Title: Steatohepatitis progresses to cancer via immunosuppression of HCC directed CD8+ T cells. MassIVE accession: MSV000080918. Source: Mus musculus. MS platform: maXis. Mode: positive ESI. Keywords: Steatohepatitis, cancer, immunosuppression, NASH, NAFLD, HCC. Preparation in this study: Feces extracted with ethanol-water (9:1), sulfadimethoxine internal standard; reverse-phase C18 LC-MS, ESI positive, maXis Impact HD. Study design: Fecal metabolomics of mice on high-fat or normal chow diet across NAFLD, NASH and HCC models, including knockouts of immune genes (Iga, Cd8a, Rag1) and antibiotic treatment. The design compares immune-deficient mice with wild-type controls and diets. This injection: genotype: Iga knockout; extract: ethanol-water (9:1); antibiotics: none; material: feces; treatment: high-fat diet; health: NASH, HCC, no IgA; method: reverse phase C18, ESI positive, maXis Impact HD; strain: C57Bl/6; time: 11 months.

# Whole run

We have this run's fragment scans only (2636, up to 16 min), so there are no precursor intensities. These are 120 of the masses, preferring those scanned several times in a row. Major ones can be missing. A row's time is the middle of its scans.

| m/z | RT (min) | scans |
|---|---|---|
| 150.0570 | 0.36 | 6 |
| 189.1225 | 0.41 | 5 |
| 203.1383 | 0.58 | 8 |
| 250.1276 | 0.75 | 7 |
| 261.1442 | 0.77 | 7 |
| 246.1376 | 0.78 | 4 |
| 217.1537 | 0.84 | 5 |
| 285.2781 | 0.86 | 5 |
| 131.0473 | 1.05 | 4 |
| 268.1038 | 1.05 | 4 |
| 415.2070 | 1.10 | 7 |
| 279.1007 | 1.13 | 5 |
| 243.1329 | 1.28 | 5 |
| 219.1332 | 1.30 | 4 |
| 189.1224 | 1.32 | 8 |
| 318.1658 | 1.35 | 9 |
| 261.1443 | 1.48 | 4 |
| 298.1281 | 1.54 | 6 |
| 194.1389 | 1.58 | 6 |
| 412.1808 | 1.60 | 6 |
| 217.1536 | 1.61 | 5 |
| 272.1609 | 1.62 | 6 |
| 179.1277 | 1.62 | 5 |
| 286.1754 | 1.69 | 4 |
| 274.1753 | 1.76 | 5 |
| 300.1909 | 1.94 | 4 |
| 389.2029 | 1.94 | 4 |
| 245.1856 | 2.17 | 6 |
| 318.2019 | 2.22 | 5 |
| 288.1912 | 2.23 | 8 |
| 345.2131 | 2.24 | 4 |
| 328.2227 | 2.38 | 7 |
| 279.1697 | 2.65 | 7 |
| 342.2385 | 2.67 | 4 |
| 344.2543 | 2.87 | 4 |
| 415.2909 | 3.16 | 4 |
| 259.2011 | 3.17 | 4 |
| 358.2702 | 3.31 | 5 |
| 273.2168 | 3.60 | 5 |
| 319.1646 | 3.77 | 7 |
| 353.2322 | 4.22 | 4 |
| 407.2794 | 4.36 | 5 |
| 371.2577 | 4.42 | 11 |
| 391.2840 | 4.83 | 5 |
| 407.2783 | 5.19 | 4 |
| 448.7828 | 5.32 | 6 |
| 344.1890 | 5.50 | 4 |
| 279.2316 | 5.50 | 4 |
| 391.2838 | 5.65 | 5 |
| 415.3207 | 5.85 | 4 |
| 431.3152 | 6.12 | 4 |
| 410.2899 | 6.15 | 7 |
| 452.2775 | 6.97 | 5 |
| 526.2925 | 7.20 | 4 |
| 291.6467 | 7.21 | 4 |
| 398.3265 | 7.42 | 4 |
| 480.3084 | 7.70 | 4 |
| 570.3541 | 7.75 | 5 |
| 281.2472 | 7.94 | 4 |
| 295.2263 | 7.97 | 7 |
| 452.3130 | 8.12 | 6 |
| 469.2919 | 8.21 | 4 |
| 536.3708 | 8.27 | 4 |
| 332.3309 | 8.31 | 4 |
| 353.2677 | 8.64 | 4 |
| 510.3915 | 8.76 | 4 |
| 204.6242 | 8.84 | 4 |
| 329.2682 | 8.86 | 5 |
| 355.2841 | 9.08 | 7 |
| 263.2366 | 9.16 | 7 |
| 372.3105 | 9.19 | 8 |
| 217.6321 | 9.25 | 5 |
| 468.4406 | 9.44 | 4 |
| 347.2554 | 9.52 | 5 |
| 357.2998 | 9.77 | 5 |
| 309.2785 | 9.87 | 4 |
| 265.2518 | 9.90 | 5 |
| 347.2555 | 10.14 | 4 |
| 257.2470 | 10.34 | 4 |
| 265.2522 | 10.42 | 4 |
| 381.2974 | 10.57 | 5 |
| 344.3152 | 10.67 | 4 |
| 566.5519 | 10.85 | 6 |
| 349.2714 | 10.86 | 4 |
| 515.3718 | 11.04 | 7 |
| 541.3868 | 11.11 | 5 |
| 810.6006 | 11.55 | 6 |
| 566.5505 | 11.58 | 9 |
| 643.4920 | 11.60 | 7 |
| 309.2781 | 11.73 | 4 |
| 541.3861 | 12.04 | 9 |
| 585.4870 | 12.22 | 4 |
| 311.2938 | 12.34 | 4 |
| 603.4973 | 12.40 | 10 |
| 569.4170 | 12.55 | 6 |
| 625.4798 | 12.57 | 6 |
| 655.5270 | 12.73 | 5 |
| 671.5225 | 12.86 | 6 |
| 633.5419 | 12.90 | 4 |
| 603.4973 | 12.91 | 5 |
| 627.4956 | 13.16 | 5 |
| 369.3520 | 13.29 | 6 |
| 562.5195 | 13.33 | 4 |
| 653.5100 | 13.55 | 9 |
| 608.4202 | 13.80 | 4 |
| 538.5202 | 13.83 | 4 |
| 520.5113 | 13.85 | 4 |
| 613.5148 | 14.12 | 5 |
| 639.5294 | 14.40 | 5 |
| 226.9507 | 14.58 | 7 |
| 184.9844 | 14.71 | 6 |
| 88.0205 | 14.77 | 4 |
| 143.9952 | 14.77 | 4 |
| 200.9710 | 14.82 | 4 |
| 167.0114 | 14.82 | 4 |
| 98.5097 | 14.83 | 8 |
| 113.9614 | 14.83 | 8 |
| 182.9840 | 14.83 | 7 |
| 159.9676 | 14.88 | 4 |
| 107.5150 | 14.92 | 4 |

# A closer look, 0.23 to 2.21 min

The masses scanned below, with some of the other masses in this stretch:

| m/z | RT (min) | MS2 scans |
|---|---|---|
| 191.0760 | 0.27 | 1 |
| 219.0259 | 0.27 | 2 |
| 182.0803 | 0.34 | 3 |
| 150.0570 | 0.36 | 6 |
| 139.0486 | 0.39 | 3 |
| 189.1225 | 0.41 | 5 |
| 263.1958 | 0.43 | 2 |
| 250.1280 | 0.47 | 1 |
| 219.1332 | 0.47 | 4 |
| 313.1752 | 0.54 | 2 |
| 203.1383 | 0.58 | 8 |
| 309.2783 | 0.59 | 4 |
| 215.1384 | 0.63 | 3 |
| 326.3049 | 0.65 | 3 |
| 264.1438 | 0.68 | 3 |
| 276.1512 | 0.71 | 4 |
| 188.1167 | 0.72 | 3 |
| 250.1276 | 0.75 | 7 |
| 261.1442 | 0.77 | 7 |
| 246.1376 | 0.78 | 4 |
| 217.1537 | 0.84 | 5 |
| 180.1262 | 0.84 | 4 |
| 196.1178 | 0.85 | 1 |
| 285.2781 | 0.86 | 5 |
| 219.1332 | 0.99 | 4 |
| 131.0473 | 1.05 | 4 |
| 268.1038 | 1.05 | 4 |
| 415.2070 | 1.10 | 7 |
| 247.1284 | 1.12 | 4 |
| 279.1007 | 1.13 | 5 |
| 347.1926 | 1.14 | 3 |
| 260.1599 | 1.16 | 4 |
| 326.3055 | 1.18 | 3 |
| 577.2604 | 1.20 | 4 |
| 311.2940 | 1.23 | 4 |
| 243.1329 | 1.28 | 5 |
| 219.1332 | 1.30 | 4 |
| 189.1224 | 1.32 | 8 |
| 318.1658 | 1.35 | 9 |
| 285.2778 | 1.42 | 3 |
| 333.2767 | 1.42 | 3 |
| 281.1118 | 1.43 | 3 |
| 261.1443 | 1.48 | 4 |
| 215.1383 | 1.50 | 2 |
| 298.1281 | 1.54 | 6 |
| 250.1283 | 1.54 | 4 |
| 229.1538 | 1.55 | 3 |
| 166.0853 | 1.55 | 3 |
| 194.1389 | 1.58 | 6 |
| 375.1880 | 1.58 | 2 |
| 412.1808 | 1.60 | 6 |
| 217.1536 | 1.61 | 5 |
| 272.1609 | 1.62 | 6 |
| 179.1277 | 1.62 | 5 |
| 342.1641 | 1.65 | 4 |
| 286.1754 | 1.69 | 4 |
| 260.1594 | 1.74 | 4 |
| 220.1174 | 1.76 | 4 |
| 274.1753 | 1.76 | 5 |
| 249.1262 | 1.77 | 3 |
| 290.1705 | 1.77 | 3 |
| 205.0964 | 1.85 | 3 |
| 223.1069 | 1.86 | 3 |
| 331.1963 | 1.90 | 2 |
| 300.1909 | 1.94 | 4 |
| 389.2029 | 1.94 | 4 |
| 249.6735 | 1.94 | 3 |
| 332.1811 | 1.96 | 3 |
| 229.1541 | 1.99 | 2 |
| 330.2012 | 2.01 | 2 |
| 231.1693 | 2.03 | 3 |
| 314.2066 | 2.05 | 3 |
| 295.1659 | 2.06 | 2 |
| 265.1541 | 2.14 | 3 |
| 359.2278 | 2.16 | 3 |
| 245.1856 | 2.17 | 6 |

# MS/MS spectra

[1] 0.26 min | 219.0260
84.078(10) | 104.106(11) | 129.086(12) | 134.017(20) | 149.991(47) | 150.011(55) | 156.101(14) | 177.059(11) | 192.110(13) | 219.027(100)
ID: Reads as inorganic or metal-containing ion. A better scan would help confirm this.

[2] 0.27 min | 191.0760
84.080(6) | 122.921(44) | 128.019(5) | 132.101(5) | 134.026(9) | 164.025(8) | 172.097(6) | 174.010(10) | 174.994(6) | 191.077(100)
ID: Unassigned.

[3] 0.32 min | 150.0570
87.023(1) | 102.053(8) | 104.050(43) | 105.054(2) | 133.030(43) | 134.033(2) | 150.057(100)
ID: Neutral losses: NH3 to 133.030, CH2O2 to 104.050, CH4S to 102.053.

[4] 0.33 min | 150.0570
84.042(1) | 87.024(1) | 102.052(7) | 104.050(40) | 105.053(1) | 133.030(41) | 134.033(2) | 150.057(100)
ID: Neutral losses: NH3 to 133.030, CH2O2 to 104.050.

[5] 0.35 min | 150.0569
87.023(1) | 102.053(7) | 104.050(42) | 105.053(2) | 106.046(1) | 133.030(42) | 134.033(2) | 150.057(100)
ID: Neutral losses: NH3 to 133.030, CH2O2 to 104.050, CH4S to 102.053.

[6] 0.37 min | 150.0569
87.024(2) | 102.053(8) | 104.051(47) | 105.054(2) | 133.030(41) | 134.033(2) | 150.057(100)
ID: Neutral losses: NH3 to 133.030, CH2O2 to 104.051, CH4S to 102.053.

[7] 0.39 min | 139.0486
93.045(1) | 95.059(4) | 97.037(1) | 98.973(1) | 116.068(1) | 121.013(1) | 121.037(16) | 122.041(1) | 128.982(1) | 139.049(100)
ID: Neutral losses: H2O to 121.037, CO2 to 95.059.

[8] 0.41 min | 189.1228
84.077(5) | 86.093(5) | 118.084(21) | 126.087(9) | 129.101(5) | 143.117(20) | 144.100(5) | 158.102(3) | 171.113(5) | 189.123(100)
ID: Likely formula C8H16N2O3 ([M+H]+, ion C8H17N2O3+).

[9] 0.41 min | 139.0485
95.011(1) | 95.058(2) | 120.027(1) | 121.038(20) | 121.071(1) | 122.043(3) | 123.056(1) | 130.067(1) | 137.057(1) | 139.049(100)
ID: Neutral losses: H2O to 121.038, CO2 to 95.058.

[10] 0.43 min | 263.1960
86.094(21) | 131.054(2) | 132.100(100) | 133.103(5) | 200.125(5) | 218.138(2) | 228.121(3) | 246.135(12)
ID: Ion formula probably C12H27N2O4+. A better scan would help confirm this. Some main peaks are unassigned, so the spectrum may be mixed.

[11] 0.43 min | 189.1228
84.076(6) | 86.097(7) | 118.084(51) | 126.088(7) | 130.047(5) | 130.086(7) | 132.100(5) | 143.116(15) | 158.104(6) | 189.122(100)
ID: Composition C8H17N2O3+; not identified further. A better scan would help confirm this.

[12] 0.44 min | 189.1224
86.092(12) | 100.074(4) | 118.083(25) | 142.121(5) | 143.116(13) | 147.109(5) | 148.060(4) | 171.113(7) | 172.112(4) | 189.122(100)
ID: Likely formula C8H16N2O3 ([M+H]+, ion C8H17N2O3+).

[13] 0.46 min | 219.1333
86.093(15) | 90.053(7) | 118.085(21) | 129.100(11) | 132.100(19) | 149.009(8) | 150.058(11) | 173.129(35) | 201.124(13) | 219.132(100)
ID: Ion formula probably C9H19N2O4+.

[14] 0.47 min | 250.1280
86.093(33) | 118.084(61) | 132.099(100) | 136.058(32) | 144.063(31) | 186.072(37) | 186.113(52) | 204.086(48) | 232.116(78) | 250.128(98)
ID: Composition C10H20NO6+; not identified further. A better scan would help confirm this.

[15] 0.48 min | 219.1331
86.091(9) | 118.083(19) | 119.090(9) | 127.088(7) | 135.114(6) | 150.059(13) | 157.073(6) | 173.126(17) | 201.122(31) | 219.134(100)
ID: Ion formula probably C9H19N2O4+.

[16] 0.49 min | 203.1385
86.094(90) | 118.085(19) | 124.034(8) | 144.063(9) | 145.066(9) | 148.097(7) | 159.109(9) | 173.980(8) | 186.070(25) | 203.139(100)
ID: Composition C9H19N2O3+; not identified further. A better scan would help confirm this.

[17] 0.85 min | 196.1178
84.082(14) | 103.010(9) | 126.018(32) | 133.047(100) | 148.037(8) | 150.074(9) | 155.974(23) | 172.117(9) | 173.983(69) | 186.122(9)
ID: Ion formula probably C7H18NO5+. A better scan would help confirm this. Some main peaks are unassigned, so the spectrum may be mixed.

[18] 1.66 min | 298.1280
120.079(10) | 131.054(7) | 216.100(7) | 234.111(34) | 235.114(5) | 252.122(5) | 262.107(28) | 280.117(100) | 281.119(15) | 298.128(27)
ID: Level 3: related to the [M+H]+ ion of a known compound, O=CC(NC(Cc1ccccc1)C(=O)O)C(O)C(O)C(O)CO, with -CH2O (-30.0106 Da). Likely C14H19NO6, observed as [M+H]+. The scaffold is a hypothesis.
Fragment ions: 120.079 C8H10N+; 216.100 C13H14NO2+; 234.111 C13H16NO3+; 252.122 C13H18NO4+; 262.107 C14H16NO4+; 280.117 C14H18NO5+; 298.128 C14H20NO6+ precursor

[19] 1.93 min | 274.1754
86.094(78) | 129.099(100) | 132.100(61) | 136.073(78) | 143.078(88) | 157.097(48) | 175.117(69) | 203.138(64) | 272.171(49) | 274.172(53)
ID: No annotation.

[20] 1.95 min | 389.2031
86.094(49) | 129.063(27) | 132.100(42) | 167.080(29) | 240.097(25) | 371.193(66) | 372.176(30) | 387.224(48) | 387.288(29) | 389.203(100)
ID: Ion formula probably C16H29N4O7+.
Fragment ions: 167.080 C8H11N2O2+; 240.097 C10H14N3O4+; 371.193 C16H27N4O6+; 372.176 C16H26N3O7+; 389.203 C16H29N4O7+ precursor
Chance of each structure for C16H28N4O7 [M+H]+: Gln-Glu-Ile, CCC(C)C(NC(=O)C(CCC(=O)O)NC(=O)C(N)CCC(N)=O)C(=O)O (0.14); Glu-Gln-Ile, CCC(C)C(NC(=O)C(CCC(N)=O)NC(=O)C(N)CCC(=O)O)C(=O)O (0.03); not listed (0.83)

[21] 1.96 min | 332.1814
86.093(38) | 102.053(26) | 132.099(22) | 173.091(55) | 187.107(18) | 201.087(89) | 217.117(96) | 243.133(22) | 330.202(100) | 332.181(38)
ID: Likely formula C14H25N3O6 ([M+H]+, ion C14H26N3O6+).
Fragment ions: 173.091 C7H13N2O3+; 187.107 C8H15N2O3+; 201.087 C8H13N2O4+; 217.117 C9H17N2O4+; 243.133 C11H19N2O4+; 332.181 C14H26N3O6+ precursor
Chance of each structure for C14H25N3O6 [M+H]+: Glu-Ala-Leu, CC(C)CC(NC(=O)C(C)NC(=O)C(N)CCC(=O)O)C(=O)O (0.07); Glu-Ala-Ile, CCC(C)C(NC(=O)C(C)NC(=O)C(N)CCC(=O)O)C(=O)O (0.04); not listed (0.89)

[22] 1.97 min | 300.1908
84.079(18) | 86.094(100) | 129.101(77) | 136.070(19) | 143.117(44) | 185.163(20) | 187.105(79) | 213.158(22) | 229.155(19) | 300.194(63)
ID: No confident match or formula.

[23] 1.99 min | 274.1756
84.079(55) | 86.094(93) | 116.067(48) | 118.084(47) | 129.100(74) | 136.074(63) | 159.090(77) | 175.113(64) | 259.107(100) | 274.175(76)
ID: Ion formula probably C12H24N3O4+.

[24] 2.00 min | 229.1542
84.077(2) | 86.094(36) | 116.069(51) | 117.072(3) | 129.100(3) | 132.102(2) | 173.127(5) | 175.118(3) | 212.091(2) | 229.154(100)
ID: Composition C11H21N2O3+; not identified further. A better scan would help confirm this.

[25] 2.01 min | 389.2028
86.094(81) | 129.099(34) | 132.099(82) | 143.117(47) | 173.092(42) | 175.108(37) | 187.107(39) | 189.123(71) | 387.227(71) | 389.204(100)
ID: Likely formula C16H28N4O7 ([M+H]+, ion C16H29N4O7+). A better scan would help confirm this.
Fragment ions: 143.117 C7H15N2O+; 173.092 C7H13N2O3+; 187.107 C8H15N2O3+; 189.123 C8H17N2O3+; 389.204 C16H29N4O7+ precursor
Chance of each structure for C16H28N4O7 [M+H]+: Glu-Gln-Ile, CCC(C)C(NC(=O)C(CCC(N)=O)NC(=O)C(N)CCC(=O)O)C(=O)O (0.12); Glu-Gln-Leu, CC(C)CC(NC(=O)C(CCC(N)=O)NC(=O)C(N)CCC(=O)O)C(=O)O (0.05); CCC(C)C(NC(=O)C(C)NC(=O)CNC(=O)C(N)CCC(=O)O)C(=O)O (in silico) (0.04); Gln-Glu-Leu, CC(C)CC(NC(=O)C(CCC(=O)O)NC(=O)C(N)CCC(N)=O)C(=O)O (0.03); CC(C)CC(NC(=O)C(C)NC(=O)CNC(=O)C(N)CCC(=O)O)C(=O)O (in silico) (0.03); not listed (0.73)

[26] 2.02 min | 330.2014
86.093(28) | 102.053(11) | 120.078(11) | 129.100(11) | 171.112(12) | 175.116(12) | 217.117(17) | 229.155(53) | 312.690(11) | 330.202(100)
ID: Composition C15H28N3O5+; not identified further. A better scan would help confirm this.

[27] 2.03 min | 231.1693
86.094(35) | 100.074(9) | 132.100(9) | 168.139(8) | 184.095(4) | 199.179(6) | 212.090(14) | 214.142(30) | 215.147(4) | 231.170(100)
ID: Composition C11H23N2O3+; not identified further. A better scan would help confirm this.

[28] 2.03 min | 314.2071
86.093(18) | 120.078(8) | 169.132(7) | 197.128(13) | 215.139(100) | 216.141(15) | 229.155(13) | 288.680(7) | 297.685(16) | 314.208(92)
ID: Likely formula C15H27N3O4 ([M+H]+, ion C15H28N3O4+). A better scan would help confirm this.
Fragment ions: 169.132 C9H17N2O+; 197.128 C10H17N2O2+; 215.139 C10H19N2O3+; 229.155 C11H21N2O3+; 314.208 C15H28N3O4+ precursor

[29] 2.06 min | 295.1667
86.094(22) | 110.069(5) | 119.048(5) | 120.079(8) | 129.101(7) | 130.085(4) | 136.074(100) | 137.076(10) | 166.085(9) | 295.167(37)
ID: [M+H]+ of C15H22N2O4; a weak lead is H-Tyr-Ile-OH, CCC(C)C(NC(=O)C(N)Cc1ccc(O)cc1)C(=O)O or something close to it. Class: Carboxylic acids and derivatives.
Fragment ions: 129.101 C6H13N2O+; 136.074 C8H10NO+; 166.085 C9H12NO2+; 295.167 C15H23N2O4+ precursor
Chance of each structure for C15H22N2O4 [M+H]+: H-Tyr-Ile-OH, CCC(C)C(NC(=O)C(N)Cc1ccc(O)cc1)C(=O)O (0.20); H-Tyr-Leu-OH, CC(C)CC(NC(=O)C(N)Cc1ccc(O)cc1)C(=O)O (0.09); not listed (0.71)

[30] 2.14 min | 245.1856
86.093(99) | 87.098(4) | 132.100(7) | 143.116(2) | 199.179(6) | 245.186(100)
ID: Composition C12H25N2O3+; not identified further. A better scan would help confirm this.

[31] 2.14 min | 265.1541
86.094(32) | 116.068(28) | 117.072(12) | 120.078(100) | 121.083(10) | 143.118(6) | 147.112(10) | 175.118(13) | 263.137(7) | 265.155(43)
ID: Likely formula C14H20N2O3 ([M+H]+, ion C14H21N2O3+). A better scan would help confirm this.
Fragment ions: 143.118 C7H15N2O+; 147.112 C6H15N2O2+; 265.155 C14H21N2O3+ precursor
Chance of each structure for C14H20N2O3 [M+H]+: Phenylalanylvaline, CC(C)C(NC(=O)C(N)Cc1ccccc1)C(=O)O (0.12); not listed (0.88)

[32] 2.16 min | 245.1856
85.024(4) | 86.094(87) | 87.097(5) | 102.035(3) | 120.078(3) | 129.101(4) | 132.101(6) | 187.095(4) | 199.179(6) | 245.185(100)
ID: Composition C12H25N2O3+; not identified further. A better scan would help confirm this.

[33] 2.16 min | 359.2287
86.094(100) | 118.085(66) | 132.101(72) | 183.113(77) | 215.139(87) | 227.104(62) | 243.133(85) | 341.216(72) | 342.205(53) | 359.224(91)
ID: Likely formula C16H30N4O5 ([M+H]+, ion C16H31N4O5+).
Fragment ions: 132.101 C6H14NO2+; 183.113 C9H15N2O2+; 215.139 C10H19N2O3+; 227.104 C13H13N3O+•; 243.133 C11H19N2O4+; 341.216 C16H29N4O4+; 359.224 C16H31N4O5+ precursor

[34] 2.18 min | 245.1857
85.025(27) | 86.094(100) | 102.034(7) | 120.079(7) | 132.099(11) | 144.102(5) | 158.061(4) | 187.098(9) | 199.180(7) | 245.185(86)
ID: Composition C12H25N2O3+; not identified further. A better scan would help confirm this. Some main peaks are unassigned, so the spectrum may be mixed.

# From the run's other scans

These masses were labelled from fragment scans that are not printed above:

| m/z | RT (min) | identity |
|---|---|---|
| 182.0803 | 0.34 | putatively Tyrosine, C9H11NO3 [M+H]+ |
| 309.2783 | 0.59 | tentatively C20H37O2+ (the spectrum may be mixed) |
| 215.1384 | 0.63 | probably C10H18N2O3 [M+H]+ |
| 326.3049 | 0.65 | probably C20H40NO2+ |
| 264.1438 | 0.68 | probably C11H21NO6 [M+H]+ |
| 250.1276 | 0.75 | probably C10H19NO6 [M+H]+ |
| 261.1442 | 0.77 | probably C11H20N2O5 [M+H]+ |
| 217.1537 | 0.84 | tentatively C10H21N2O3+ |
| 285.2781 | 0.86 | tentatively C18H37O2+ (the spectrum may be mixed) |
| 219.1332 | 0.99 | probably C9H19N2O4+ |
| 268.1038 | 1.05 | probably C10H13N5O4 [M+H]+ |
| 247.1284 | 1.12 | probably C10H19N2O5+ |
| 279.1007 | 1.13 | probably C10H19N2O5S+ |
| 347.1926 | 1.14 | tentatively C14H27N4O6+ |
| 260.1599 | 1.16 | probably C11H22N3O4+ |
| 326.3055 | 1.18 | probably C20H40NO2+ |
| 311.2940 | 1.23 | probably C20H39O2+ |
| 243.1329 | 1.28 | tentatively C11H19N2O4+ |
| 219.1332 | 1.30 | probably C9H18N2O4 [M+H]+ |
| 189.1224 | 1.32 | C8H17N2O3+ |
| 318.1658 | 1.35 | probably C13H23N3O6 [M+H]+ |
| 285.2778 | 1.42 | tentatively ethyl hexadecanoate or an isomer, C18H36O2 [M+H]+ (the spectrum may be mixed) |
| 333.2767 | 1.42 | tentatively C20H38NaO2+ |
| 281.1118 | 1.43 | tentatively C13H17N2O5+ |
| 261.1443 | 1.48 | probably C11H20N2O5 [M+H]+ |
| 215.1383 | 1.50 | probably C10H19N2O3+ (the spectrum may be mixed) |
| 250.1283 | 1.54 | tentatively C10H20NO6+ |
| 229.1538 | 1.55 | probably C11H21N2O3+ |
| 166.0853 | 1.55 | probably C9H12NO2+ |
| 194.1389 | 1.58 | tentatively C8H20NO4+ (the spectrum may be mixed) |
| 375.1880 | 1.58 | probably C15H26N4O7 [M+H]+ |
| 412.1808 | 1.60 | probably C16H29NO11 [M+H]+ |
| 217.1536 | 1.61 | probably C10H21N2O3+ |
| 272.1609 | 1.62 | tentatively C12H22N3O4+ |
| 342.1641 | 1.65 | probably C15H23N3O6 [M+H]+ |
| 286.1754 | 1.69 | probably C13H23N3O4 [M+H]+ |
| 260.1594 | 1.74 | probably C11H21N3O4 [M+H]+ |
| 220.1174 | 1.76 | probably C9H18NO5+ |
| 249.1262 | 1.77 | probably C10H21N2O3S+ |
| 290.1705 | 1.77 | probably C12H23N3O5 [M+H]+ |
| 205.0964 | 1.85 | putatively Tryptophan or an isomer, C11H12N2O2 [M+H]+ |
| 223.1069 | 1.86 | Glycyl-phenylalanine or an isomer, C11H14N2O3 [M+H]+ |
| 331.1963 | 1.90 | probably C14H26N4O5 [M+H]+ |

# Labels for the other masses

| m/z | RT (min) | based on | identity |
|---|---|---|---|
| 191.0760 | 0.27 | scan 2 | unknown |
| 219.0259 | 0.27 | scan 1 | probably an inorganic or metal-containing ion |
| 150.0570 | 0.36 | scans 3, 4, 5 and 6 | unknown |
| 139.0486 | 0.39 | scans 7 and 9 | unknown |
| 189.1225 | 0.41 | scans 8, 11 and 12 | probably C8H16N2O3 [M+H]+ |
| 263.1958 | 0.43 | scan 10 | tentatively C12H27N2O4+ (the spectrum may be mixed) |
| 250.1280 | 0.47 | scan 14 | probably C10H20NO6+ |
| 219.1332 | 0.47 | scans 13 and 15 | tentatively C9H19N2O4+ |
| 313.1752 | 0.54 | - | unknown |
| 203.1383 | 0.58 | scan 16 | probably C9H19N2O3+ |
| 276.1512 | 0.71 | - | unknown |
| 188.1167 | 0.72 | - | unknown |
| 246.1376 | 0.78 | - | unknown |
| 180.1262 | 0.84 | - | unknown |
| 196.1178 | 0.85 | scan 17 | tentatively C7H18NO5+ (the spectrum may be mixed) |
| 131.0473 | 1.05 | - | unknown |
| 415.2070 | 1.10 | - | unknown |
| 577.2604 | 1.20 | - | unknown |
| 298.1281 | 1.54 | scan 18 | probably C14H19NO6 [M+H]+ |
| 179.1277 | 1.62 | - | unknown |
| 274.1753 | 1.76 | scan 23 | tentatively C12H24N3O4+ |
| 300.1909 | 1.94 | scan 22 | unknown |
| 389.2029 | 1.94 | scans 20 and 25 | probably C16H28N4O7 [M+H]+ |
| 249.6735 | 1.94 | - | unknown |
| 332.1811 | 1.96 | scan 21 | probably C14H25N3O6 [M+H]+ |
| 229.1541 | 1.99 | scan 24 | probably C11H21N2O3+ |
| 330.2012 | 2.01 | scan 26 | probably C15H28N3O5+ |
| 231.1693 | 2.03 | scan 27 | probably C11H23N2O3+ |
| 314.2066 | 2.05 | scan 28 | probably C15H27N3O4 [M+H]+ |
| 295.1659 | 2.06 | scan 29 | tentatively H-Tyr-Ile-OH or an isomer, C15H22N2O4 [M+H]+ |
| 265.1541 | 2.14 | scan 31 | probably C14H20N2O3 [M+H]+ |
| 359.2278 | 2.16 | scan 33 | probably C16H30N4O5 [M+H]+ |
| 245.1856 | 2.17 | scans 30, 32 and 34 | probably C12H25N2O3+ |